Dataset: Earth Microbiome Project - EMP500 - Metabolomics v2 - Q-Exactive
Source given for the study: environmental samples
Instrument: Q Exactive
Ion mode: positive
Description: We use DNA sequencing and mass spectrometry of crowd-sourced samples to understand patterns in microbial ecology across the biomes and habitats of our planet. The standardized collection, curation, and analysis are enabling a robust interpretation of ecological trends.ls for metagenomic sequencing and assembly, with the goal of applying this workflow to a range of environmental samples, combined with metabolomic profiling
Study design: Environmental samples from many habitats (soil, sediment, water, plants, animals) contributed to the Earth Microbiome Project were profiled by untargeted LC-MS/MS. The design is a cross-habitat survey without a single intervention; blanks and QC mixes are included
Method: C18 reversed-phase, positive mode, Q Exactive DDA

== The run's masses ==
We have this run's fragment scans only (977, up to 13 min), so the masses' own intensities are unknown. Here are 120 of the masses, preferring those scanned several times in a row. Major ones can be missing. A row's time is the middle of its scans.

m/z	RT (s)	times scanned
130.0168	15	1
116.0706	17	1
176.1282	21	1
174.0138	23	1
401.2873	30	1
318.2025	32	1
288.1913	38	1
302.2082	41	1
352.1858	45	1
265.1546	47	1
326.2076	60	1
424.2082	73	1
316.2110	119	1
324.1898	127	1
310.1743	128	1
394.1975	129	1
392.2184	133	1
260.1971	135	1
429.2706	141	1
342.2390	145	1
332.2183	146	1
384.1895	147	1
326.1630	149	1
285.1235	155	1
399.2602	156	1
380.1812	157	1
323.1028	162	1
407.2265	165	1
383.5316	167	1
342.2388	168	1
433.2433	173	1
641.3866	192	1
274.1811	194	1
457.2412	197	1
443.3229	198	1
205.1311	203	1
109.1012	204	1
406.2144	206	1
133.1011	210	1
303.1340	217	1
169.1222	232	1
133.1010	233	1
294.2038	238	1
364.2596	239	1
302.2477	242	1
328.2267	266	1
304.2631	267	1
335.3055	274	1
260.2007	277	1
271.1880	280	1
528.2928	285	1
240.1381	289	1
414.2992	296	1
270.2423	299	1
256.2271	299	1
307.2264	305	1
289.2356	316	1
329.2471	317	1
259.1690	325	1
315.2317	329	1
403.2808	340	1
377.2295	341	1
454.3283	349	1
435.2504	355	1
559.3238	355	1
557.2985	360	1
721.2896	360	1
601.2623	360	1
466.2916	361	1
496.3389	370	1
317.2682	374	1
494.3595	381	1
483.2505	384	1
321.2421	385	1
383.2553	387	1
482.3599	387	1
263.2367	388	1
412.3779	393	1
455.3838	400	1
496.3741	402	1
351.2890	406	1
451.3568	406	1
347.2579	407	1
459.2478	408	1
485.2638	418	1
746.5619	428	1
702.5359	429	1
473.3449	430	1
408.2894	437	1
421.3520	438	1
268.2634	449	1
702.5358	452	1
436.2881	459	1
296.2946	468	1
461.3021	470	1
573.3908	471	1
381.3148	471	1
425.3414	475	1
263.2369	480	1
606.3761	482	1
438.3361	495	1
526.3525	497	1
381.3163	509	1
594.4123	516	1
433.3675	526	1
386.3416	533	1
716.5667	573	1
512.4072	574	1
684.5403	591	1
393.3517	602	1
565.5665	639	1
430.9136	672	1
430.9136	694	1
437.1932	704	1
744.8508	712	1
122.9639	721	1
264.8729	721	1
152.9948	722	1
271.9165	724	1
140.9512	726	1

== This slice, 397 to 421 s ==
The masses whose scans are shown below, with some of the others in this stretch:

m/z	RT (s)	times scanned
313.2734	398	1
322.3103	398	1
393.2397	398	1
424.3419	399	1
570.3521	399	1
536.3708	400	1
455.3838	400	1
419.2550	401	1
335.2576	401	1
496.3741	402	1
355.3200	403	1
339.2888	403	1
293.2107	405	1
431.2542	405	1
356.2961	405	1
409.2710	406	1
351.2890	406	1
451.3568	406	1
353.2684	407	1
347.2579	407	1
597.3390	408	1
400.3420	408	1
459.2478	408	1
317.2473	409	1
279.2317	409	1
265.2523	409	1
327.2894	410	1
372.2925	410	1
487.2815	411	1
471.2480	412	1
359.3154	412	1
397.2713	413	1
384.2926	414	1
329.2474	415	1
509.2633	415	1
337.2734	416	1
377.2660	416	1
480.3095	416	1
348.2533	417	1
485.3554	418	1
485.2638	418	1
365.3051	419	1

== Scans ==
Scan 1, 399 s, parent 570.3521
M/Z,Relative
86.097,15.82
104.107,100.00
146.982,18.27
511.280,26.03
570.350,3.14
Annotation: A weak lead: LPC 20:2, C28H54NO7P, [M+Na]+. (p = 0.53).
Peak formulas, by exact mass: 570.350 = C28H54NNaO7P+ (precursor); 511.280 = C25H45NaO7P+ (C3H9N lost); 146.982 = C2H5NaO4P+; 104.107 = C5H14NO+; 86.097 = C5H12N+

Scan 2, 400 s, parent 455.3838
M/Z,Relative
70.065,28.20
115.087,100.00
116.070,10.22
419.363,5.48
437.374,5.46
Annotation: Ion C26H51N2O4+, likely [M+H]+ of C26H50N2O4; structure open. (p = 0.90).
Peak formulas, by exact mass: 437.374 = C26H49N2O3+ (H2O lost); 419.363 = C26H47N2O2+ (2 H2O lost); 116.070 = C5H10NO2+; 115.087 = C5H11N2O+; 70.065 = C4H8N+

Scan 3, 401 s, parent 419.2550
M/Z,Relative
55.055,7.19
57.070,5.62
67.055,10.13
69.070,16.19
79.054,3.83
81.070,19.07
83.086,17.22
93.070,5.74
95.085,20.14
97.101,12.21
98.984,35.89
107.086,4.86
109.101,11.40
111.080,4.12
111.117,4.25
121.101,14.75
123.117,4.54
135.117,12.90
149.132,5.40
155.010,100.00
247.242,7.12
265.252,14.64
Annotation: [M+H]+ of C21H39O6P; a weak lead is CPA(18:1(9Z)/0:0), CCCCCCCCC=CCCCCCCCC(=O)OCC1COP(=O)(O)O1 or something close to it. (p = 0.50). Class: Glycerophospholipids.
Peak formulas, by exact mass: 265.252 = C18H33O+; 247.242 = C18H31+; 155.010 = C3H8O5P+; 149.132 = C11H17+; 135.117 = C10H15+; 123.117 = C9H15+; 121.101 = C9H13+; 111.117 = C8H15+; 111.080 = C7H11O+; 109.101 = C8H13+; 107.086 = C8H11+; 98.984 = H4O4P+; 97.101 = C7H13+; 95.085 = C7H11+; 93.070 = C7H9+; 83.086 = C6H11+; 81.070 = C6H9+; 69.070 = C5H9+; 67.055 = C5H7+; 57.070 = C4H9+; 55.055 = C4H7+

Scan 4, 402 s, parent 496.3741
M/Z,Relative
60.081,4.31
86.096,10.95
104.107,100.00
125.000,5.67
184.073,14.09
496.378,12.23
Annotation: Probably LPC O-17:0, C25H54NO6P, as [M+H]+. (p = 0.80).
Peak formulas, by exact mass: 496.378 = C25H55NO6P+ (precursor); 184.073 = C5H15NO4P+; 125.000 = C2H6O4P+; 104.107 = C5H14NO+; 86.096 = C5H12N+; 60.081 = C3H10N+

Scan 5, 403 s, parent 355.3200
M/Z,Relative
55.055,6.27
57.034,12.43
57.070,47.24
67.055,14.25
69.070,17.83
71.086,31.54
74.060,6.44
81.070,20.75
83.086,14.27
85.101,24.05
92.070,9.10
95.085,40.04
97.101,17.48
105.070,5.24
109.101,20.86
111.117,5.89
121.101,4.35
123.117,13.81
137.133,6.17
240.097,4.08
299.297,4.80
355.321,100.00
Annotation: Ion C22H43O3+, likely [M+H-H2O]+ of C22H44O4; structure open. (p = 0.73). Class: Glycerolipids.
Peak formulas, by exact mass: 355.321 = C22H43O3+ (precursor); 137.133 = C10H17+; 123.117 = C9H15+; 121.101 = C9H13+; 111.117 = C8H15+; 109.101 = C8H13+; 105.070 = C8H9+; 97.101 = C7H13+; 95.085 = C7H11+; 85.101 = C6H13+; 83.086 = C6H11+; 81.070 = C6H9+; 71.086 = C5H11+; 69.070 = C5H9+; 67.055 = C5H7+; 57.070 = C4H9+; 57.034 = C3H5O+; 55.055 = C4H7+

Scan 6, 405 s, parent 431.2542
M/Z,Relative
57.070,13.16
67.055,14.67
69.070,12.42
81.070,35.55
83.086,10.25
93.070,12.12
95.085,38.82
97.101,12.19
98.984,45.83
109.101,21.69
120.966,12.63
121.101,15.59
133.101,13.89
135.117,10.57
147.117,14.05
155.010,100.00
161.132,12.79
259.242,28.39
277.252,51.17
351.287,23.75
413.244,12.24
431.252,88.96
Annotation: Mass differences fit H2O to 413.244. Ranked ion formulas (unconfirmed): C22H40O6P+, score 0.70. Top candidate: [M+H]+ of C22H39O6P. Under C22H40O6P+: assigned product ions: 413.244 C22H38O5P+, 277.252 C19H33O+, 259.242 C19H31+, 161.132 C12H17+, 155.010 C3H8O5P+, 147.117 C11H15+, 135.117 C10H15+, 133.101 C10H13+, 121.101 C9H13+, 109.101 C8H13+, 98.984 H4O4P+, 97.101 C7H13+, 95.085 C7H11+, 93.070 C7H9+, 83.086 C6H11+, 81.070 C6H9+, 69.070 C5H9+, 67.055 C5H7+, 57.070 C4H9+.

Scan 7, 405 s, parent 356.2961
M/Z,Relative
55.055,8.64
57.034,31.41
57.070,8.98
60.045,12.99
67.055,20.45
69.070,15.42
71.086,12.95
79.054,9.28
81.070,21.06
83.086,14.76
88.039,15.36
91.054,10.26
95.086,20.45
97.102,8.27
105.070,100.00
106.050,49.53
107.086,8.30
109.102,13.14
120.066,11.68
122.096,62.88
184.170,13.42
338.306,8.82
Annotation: Fragments with one fitting formula: 122.096 C8H12N+, 120.066 C4H10NO3+, 109.102 C8H13+, 107.086 C8H11+, 106.050 C3H8NO3+, 105.070 C8H9+, 97.102 C7H13+, 95.086 C7H11+, 91.054 C7H7+, 88.039 C3H6NO2+, 83.086 C6H11+, 81.070 C6H9+, 79.054 C6H7+, 71.086 C5H11+, 69.070 C5H9+, 67.055 C5H7+, 60.045 C2H6NO+, 57.070 C4H9+, 57.034 C3H5O+, 55.055 C4H7+.

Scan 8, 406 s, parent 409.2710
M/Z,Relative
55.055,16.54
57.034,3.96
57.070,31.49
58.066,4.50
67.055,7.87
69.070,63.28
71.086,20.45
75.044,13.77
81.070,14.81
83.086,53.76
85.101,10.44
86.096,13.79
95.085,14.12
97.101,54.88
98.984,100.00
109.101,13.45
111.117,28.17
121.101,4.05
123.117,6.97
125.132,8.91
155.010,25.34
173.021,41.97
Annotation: Fragments with one fitting formula: 125.132 C9H17+, 123.117 C9H15+, 111.117 C8H15+, 109.101 C8H13+, 97.101 C7H13+, 95.085 C7H11+, 86.096 C5H12N+, 85.101 C6H13+, 83.086 C6H11+, 81.070 C6H9+, 75.044 C3H7O2+, 71.086 C5H11+, 69.070 C5H9+, 67.055 C5H7+, 57.070 C4H9+, 55.055 C4H7+.

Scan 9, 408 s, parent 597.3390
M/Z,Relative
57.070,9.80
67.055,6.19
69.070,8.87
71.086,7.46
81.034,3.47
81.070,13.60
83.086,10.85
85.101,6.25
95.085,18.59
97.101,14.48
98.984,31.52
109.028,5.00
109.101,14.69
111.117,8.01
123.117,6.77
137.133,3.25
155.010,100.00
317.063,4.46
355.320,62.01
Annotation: A weak lead: LPI 19:0, C28H55O12P, [M+H-H2O]+. (p = 0.68).
Peak formulas, by exact mass: 355.320 = C22H43O3+; 317.063 = C9H18O10P+; 155.010 = C3H8O5P+; 123.117 = C9H15+; 111.117 = C8H15+; 109.101 = C8H13+; 109.028 = C6H5O2+; 98.984 = H4O4P+; 97.101 = C7H13+; 95.085 = C7H11+; 85.101 = C6H13+; 83.086 = C6H11+; 81.070 = C6H9+; 71.086 = C5H11+; 69.070 = C5H9+; 67.055 = C5H7+; 57.070 = C4H9+

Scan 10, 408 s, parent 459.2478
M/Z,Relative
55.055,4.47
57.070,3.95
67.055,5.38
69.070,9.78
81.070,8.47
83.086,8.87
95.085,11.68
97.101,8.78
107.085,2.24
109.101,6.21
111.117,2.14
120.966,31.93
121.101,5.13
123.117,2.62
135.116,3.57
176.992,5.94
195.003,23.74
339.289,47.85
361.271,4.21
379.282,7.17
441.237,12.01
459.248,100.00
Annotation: Composition C21H41NaO7P+; not identified further. (p = 1.00). Class: Glycerophospholipids.
Peak formulas, by exact mass: 459.248 = C21H41NaO7P+ (precursor); 441.237 = C21H39NaO6P+ (H2O lost); 379.282 = C21H40NaO4+ (HPO3 lost); 361.271 = C21H38NaO3+ (H3PO4 lost); 195.003 = C3H9NaO6P+; 176.992 = C3H7NaO5P+; 135.116 = C10H15+; 123.117 = C9H15+; 121.101 = C9H13+; 111.117 = C8H15+; 109.101 = C8H13+; 107.085 = C8H11+; 97.101 = C7H13+; 95.085 = C7H11+; 83.086 = C6H11+; 81.070 = C6H9+; 69.070 = C5H9+; 67.055 = C5H7+; 57.070 = C4H9+; 55.055 = C4H7+

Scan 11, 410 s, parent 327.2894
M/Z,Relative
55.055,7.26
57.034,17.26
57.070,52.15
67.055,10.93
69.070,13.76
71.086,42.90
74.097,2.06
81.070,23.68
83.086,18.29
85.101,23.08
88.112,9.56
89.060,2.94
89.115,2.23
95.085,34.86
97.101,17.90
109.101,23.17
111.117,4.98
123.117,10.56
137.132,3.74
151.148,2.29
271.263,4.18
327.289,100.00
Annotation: A weak lead: MG 17:0, C20H40O4, [M+H-H2O]+. (p = 0.58).
Peak formulas, by exact mass: 327.289 = C20H39O3+ (precursor); 271.263 = C17H35O2+ (C3H4O lost); 151.148 = C11H19+; 137.132 = C10H17+; 123.117 = C9H15+; 111.117 = C8H15+; 109.101 = C8H13+; 97.101 = C7H13+; 95.085 = C7H11+; 85.101 = C6H13+; 83.086 = C6H11+; 81.070 = C6H9+; 71.086 = C5H11+; 69.070 = C5H9+; 67.055 = C5H7+; 57.070 = C4H9+; 57.034 = C3H5O+; 55.055 = C4H7+

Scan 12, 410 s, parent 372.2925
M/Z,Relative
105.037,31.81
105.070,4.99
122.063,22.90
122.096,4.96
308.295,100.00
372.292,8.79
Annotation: Ranked ion formulas (unconfirmed): C21H42NO2S+, score 0.90. Top candidate: [M+H]+ of C21H41NO2S. Under C21H42NO2S+: fragment formulas: 308.295 C20H38NO+, 122.096 C8H12N+, 122.063 C4H12NOS+, 105.070 C8H9+, 105.037 C4H9OS+.

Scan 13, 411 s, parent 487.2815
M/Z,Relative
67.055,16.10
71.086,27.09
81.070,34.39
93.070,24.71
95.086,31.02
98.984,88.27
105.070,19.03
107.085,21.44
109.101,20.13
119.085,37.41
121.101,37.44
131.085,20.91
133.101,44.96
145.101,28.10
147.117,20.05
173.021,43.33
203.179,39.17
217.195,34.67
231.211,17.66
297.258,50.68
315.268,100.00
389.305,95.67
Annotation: Mass differences fit H3PO4 to 389.305. Ranked ion formulas (unconfirmed): C25H44O7P+, score 0.80. Top candidate: [M+H]+ of C25H43O7P. Under C25H44O7P+: fragments: 389.305 C25H41O3+, 315.268 C22H35O+, 297.258 C22H33+, 231.211 C17H27+, 217.195 C16H25+, 203.179 C15H23+, 173.021 C3H10O6P+, 147.117 C11H15+, 145.101 C11H13+, 133.101 C10H13+, 131.085 C10H11+, 121.101 C9H13+, 119.085 C9H11+, 109.101 C8H13+, 107.085 C8H11+, 105.070 C8H9+, 98.984 H4O4P+, 95.086 C7H11+, 93.070 C7H9+, 81.070 C6H9+, 71.086 C5H11+, 67.055 C5H7+.

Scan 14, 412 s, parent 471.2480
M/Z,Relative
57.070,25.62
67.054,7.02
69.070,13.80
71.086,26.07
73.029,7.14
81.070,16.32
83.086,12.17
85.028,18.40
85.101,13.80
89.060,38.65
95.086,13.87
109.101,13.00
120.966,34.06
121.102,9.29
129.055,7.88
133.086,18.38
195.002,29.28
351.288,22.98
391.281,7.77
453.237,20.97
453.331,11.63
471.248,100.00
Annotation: Mass differences fit H2O to 453.237, HPO3 to 391.281. Fragments with one fitting formula: 133.086 C6H13O3+, 109.101 C8H13+, 95.086 C7H11+, 89.060 C4H9O2+, 85.101 C6H13+, 85.028 C4H5O2+, 83.086 C6H11+, 81.070 C6H9+, 73.029 C3H5O2+, 71.086 C5H11+, 69.070 C5H9+, 67.054 C5H7+, 57.070 C4H9+. Often a marker: 133.086 (polyethylene glycol unit), 89.060 (polyethylene glycol unit); isomers are possible.

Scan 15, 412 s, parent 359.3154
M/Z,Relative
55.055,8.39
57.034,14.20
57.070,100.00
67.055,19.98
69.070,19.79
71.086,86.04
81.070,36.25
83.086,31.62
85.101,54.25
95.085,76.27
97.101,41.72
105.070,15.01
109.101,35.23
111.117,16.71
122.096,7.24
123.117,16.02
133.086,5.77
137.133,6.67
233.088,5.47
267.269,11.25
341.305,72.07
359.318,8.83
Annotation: Ion C21H43O4+, likely [M+H]+ of C21H42O4; structure open. (p = 0.99). Class: Glycerolipids.
Peak formulas, by exact mass: 359.318 = C21H43O4+ (precursor); 341.305 = C21H41O3+ (H2O lost); 267.269 = C18H35O+ (C3H8O3 lost); 137.133 = C10H17+; 123.117 = C9H15+; 111.117 = C8H15+; 109.101 = C8H13+; 105.070 = C8H9+; 97.101 = C7H13+; 95.085 = C7H11+; 85.101 = C6H13+; 83.086 = C6H11+; 81.070 = C6H9+; 71.086 = C5H11+; 69.070 = C5H9+; 67.055 = C5H7+; 57.070 = C4H9+; 57.034 = C3H5O+; 55.055 = C4H7+

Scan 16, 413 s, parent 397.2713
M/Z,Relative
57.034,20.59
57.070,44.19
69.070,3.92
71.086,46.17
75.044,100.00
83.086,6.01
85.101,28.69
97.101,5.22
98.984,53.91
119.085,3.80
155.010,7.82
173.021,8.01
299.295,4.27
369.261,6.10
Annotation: Elutes with scan 15, and the two masses fit one molecule, C21H42O4, as [M+H]+ there and [M+K]+ here. From this scan alone: A weak lead: LPA O-16:0, C19H41O6P, [M+H]+. (p = 0.53).
Peak formulas, by exact mass: 299.295 = C19H39O2+ (H3PO4 lost); 173.021 = C3H10O6P+; 155.010 = C3H8O5P+; 98.984 = H4O4P+; 97.101 = C7H13+; 85.101 = C6H13+; 83.086 = C6H11+; 75.044 = C3H7O2+; 71.086 = C5H11+; 57.070 = C4H9+; 57.034 = C3H5O+

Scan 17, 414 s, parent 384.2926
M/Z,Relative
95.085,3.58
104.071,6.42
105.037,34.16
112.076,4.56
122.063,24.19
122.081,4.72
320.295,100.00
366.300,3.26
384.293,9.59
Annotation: Ion formula probably C22H42NO2S+. (p = 0.58).
Peak formulas, by exact mass: 384.293 = C22H42NO2S+ (precursor); 320.295 = C21H38NO+ (CH4OS lost); 122.063 = C4H12NOS+; 112.076 = C6H10NO+; 105.037 = C4H9OS+; 104.071 = C4H10NO2+

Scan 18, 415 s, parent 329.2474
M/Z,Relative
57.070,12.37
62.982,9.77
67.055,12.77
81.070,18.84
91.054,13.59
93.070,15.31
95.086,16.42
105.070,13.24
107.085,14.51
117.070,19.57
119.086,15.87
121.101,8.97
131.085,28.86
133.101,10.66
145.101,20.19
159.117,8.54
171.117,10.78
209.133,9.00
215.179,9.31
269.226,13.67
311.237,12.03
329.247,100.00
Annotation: Probably FA 22:5;O, C22H34O3, as [M+H-H2O]+. (p = 0.81).
Peak formulas, by exact mass: 329.247 = C22H33O2+ (precursor); 311.237 = C22H31O+ (H2O lost); 269.226 = C20H29+ (C2H4O2 lost); 215.179 = C16H23+; 171.117 = C13H15+; 159.117 = C12H15+; 145.101 = C11H13+; 133.101 = C10H13+; 131.085 = C10H11+; 121.101 = C9H13+; 119.086 = C9H11+; 117.070 = C9H9+; 107.085 = C8H11+; 105.070 = C8H9+; 95.086 = C7H11+; 93.070 = C7H9+; 91.054 = C7H7+; 81.070 = C6H9+; 67.055 = C5H7+; 57.070 = C4H9+

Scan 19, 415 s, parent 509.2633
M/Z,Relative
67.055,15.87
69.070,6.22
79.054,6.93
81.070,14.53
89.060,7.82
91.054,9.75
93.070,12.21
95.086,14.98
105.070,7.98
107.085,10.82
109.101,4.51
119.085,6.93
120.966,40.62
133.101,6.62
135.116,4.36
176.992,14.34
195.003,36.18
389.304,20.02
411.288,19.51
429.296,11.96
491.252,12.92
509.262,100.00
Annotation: Ion formula probably C25H43NaO7P+. (p = 0.80). Class: Glycerophospholipids.
Peak formulas, by exact mass: 509.262 = C25H43NaO7P+ (precursor); 491.252 = C25H41NaO6P+ (H2O lost); 429.296 = C25H42NaO4+ (HPO3 lost); 411.288 = C25H40NaO3+ (H3PO4 lost); 195.003 = C3H9NaO6P+; 176.992 = C3H7NaO5P+; 135.116 = C10H15+; 133.101 = C10H13+; 119.085 = C9H11+; 109.101 = C8H13+; 107.085 = C8H11+; 105.070 = C8H9+; 95.086 = C7H11+; 93.070 = C7H9+; 91.054 = C7H7+; 81.070 = C6H9+; 79.054 = C6H7+; 69.070 = C5H9+; 67.055 = C5H7+

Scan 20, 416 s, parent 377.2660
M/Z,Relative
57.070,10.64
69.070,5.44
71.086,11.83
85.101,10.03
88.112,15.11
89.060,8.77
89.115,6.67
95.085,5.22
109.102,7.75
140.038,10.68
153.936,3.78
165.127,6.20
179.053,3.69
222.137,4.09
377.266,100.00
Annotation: Ion formula probably C21H38NaO4+. Another ion of the same compound would help confirm this. (p = 0.80).
Peak formulas, by exact mass: 377.266 = C21H38NaO4+ (precursor); 165.127 = C11H17O+; 109.102 = C8H13+; 95.085 = C7H11+; 85.101 = C6H13+; 71.086 = C5H11+; 69.070 = C5H9+; 57.070 = C4H9+

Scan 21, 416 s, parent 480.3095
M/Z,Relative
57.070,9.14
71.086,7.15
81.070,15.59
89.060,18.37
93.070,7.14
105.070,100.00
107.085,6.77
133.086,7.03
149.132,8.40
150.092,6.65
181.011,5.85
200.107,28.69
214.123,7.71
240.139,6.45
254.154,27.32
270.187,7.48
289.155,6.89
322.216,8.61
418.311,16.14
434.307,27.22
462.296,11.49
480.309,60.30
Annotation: Ranked ion formulas (unconfirmed): C30H42NO4+, score 0.85. Under C30H42NO4+: fragments: 434.307 C29H40NO2+, 418.311 C29H40NO+, 322.216 C22H28NO+, 254.154 C17H20NO+, 240.139 C16H18NO+, 214.123 C14H16NO+, 200.107 C13H14NO+, 150.092 C9H12NO+, 149.132 C11H17+, 107.085 C8H11+, 105.070 C8H9+, 93.070 C7H9+, 81.070 C6H9+, 71.086 C5H11+, 57.070 C4H9+.

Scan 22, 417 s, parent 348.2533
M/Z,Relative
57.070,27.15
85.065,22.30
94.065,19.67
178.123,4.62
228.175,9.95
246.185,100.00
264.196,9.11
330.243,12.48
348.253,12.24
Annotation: Composition C21H34NO3+; not identified further. (p = 1.00).
Peak formulas, by exact mass: 348.253 = C21H34NO3+ (precursor); 330.243 = C21H32NO2+ (H2O lost); 264.196 = C16H26NO2+ (C5H8O lost); 246.185 = C16H24NO+; 228.175 = C16H22N+; 178.123 = C11H16NO+; 94.065 = C6H8N+; 85.065 = C5H9O+; 57.070 = C4H9+

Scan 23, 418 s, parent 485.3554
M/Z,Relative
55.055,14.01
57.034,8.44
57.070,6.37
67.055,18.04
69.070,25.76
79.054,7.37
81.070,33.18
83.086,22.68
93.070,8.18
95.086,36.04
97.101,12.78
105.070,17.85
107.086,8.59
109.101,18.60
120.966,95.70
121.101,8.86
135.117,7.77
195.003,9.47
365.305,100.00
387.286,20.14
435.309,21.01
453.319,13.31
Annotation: Fragments with one fitting formula: 135.117 C10H15+, 121.101 C9H13+, 109.101 C8H13+, 107.086 C8H11+, 105.070 C8H9+, 97.101 C7H13+, 95.086 C7H11+, 93.070 C7H9+, 83.086 C6H11+, 81.070 C6H9+, 79.054 C6H7+, 69.070 C5H9+, 67.055 C5H7+, 57.070 C4H9+, 57.034 C3H5O+, 55.055 C4H7+.

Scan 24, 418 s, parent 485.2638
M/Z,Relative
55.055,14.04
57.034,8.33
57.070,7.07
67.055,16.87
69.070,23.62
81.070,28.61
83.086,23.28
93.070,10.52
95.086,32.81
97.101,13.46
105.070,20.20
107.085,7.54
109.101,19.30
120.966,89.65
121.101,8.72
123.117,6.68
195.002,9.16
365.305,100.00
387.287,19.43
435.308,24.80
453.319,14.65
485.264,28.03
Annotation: Ion formula probably C23H43NaO7P+. A better scan would help confirm this.

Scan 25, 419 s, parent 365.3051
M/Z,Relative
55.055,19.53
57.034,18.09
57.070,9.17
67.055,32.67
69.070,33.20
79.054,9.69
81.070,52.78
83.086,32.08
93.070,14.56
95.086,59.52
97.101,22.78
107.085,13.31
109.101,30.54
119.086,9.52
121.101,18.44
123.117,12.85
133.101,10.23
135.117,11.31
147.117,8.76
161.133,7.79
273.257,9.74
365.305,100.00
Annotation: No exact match. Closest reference: MG 18:1 ([M+H-H2O]+ 339.2894), shifted by +26.0157 (+C2H2). That gives C23H41O3+. Most simply C2H2 more (two carbons and a double bond), position undetermined. The formula is firmer than the structure.
Peak formulas, by exact mass: 365.305 = C23H41O3+ (precursor); 273.257 = C20H33+ (C3H8O3 lost); 161.133 = C12H17+; 147.117 = C11H15+; 135.117 = C10H15+; 133.101 = C10H13+; 123.117 = C9H15+; 121.101 = C9H13+; 119.086 = C9H11+; 109.101 = C8H13+; 107.085 = C8H11+; 97.101 = C7H13+; 95.086 = C7H11+; 93.070 = C7H9+; 83.086 = C6H11+; 81.070 = C6H9+; 79.054 = C6H7+; 69.070 = C5H9+; 67.055 = C5H7+; 57.070 = C4H9+; 57.034 = C3H5O+; 55.055 = C4H7+

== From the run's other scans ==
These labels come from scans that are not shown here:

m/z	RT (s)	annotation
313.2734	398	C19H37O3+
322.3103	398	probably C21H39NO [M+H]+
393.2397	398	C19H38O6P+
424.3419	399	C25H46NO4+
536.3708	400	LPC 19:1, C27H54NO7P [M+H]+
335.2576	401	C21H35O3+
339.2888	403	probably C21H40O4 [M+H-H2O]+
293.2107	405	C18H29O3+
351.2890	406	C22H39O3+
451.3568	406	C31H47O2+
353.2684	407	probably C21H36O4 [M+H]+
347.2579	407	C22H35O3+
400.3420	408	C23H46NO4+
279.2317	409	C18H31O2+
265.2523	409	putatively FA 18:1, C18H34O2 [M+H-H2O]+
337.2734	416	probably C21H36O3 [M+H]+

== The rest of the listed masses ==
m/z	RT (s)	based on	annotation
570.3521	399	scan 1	tentatively LPC 20:2, C28H54NO7P [M+Na]+
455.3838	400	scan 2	probably C26H50N2O4 [M+H]+
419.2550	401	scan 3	tentatively CPA(18:1(9Z)/0:0) or an isomer, C21H39O6P [M+H]+
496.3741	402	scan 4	likely LPC O-17:0, C25H54NO6P [M+H]+
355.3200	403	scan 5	probably C22H44O4 [M+H-H2O]+
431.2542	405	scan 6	not assigned
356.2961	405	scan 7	not assigned
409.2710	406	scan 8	not assigned
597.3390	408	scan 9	tentatively LPI 19:0, C28H55O12P [M+H-H2O]+
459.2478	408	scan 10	C21H41NaO7P+
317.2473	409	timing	probably [M+H-2H2O]+ of the molecule that gives 353.2684 (C21H36O4)
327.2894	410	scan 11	tentatively MG 17:0, C20H40O4 [M+H-H2O]+
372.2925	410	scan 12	not assigned
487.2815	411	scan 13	not assigned
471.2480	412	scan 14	not assigned
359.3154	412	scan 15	probably C21H42O4 [M+H]+
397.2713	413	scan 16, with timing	tentatively LPA O-16:0, C19H41O6P [M+H]+, though it may just be [M+K]+ of the molecule that gives 359.3154 (C21H42O4)
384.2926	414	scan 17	tentatively C22H42NO2S+
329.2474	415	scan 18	likely FA 22:5;O, C22H34O3 [M+H-H2O]+
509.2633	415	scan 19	tentatively C25H43NaO7P+
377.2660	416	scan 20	tentatively C21H38NaO4+
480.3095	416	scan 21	not assigned
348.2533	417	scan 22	C21H34NO3+
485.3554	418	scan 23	not assigned
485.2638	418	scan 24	tentatively C23H43NaO7P+
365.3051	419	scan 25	C23H41O3+

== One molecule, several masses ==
- At 407 s, 2 masses probably come from one molecule, C21H36O4: 353.2684 [M+H]+ and 317.2473 [M+H-2H2O]+.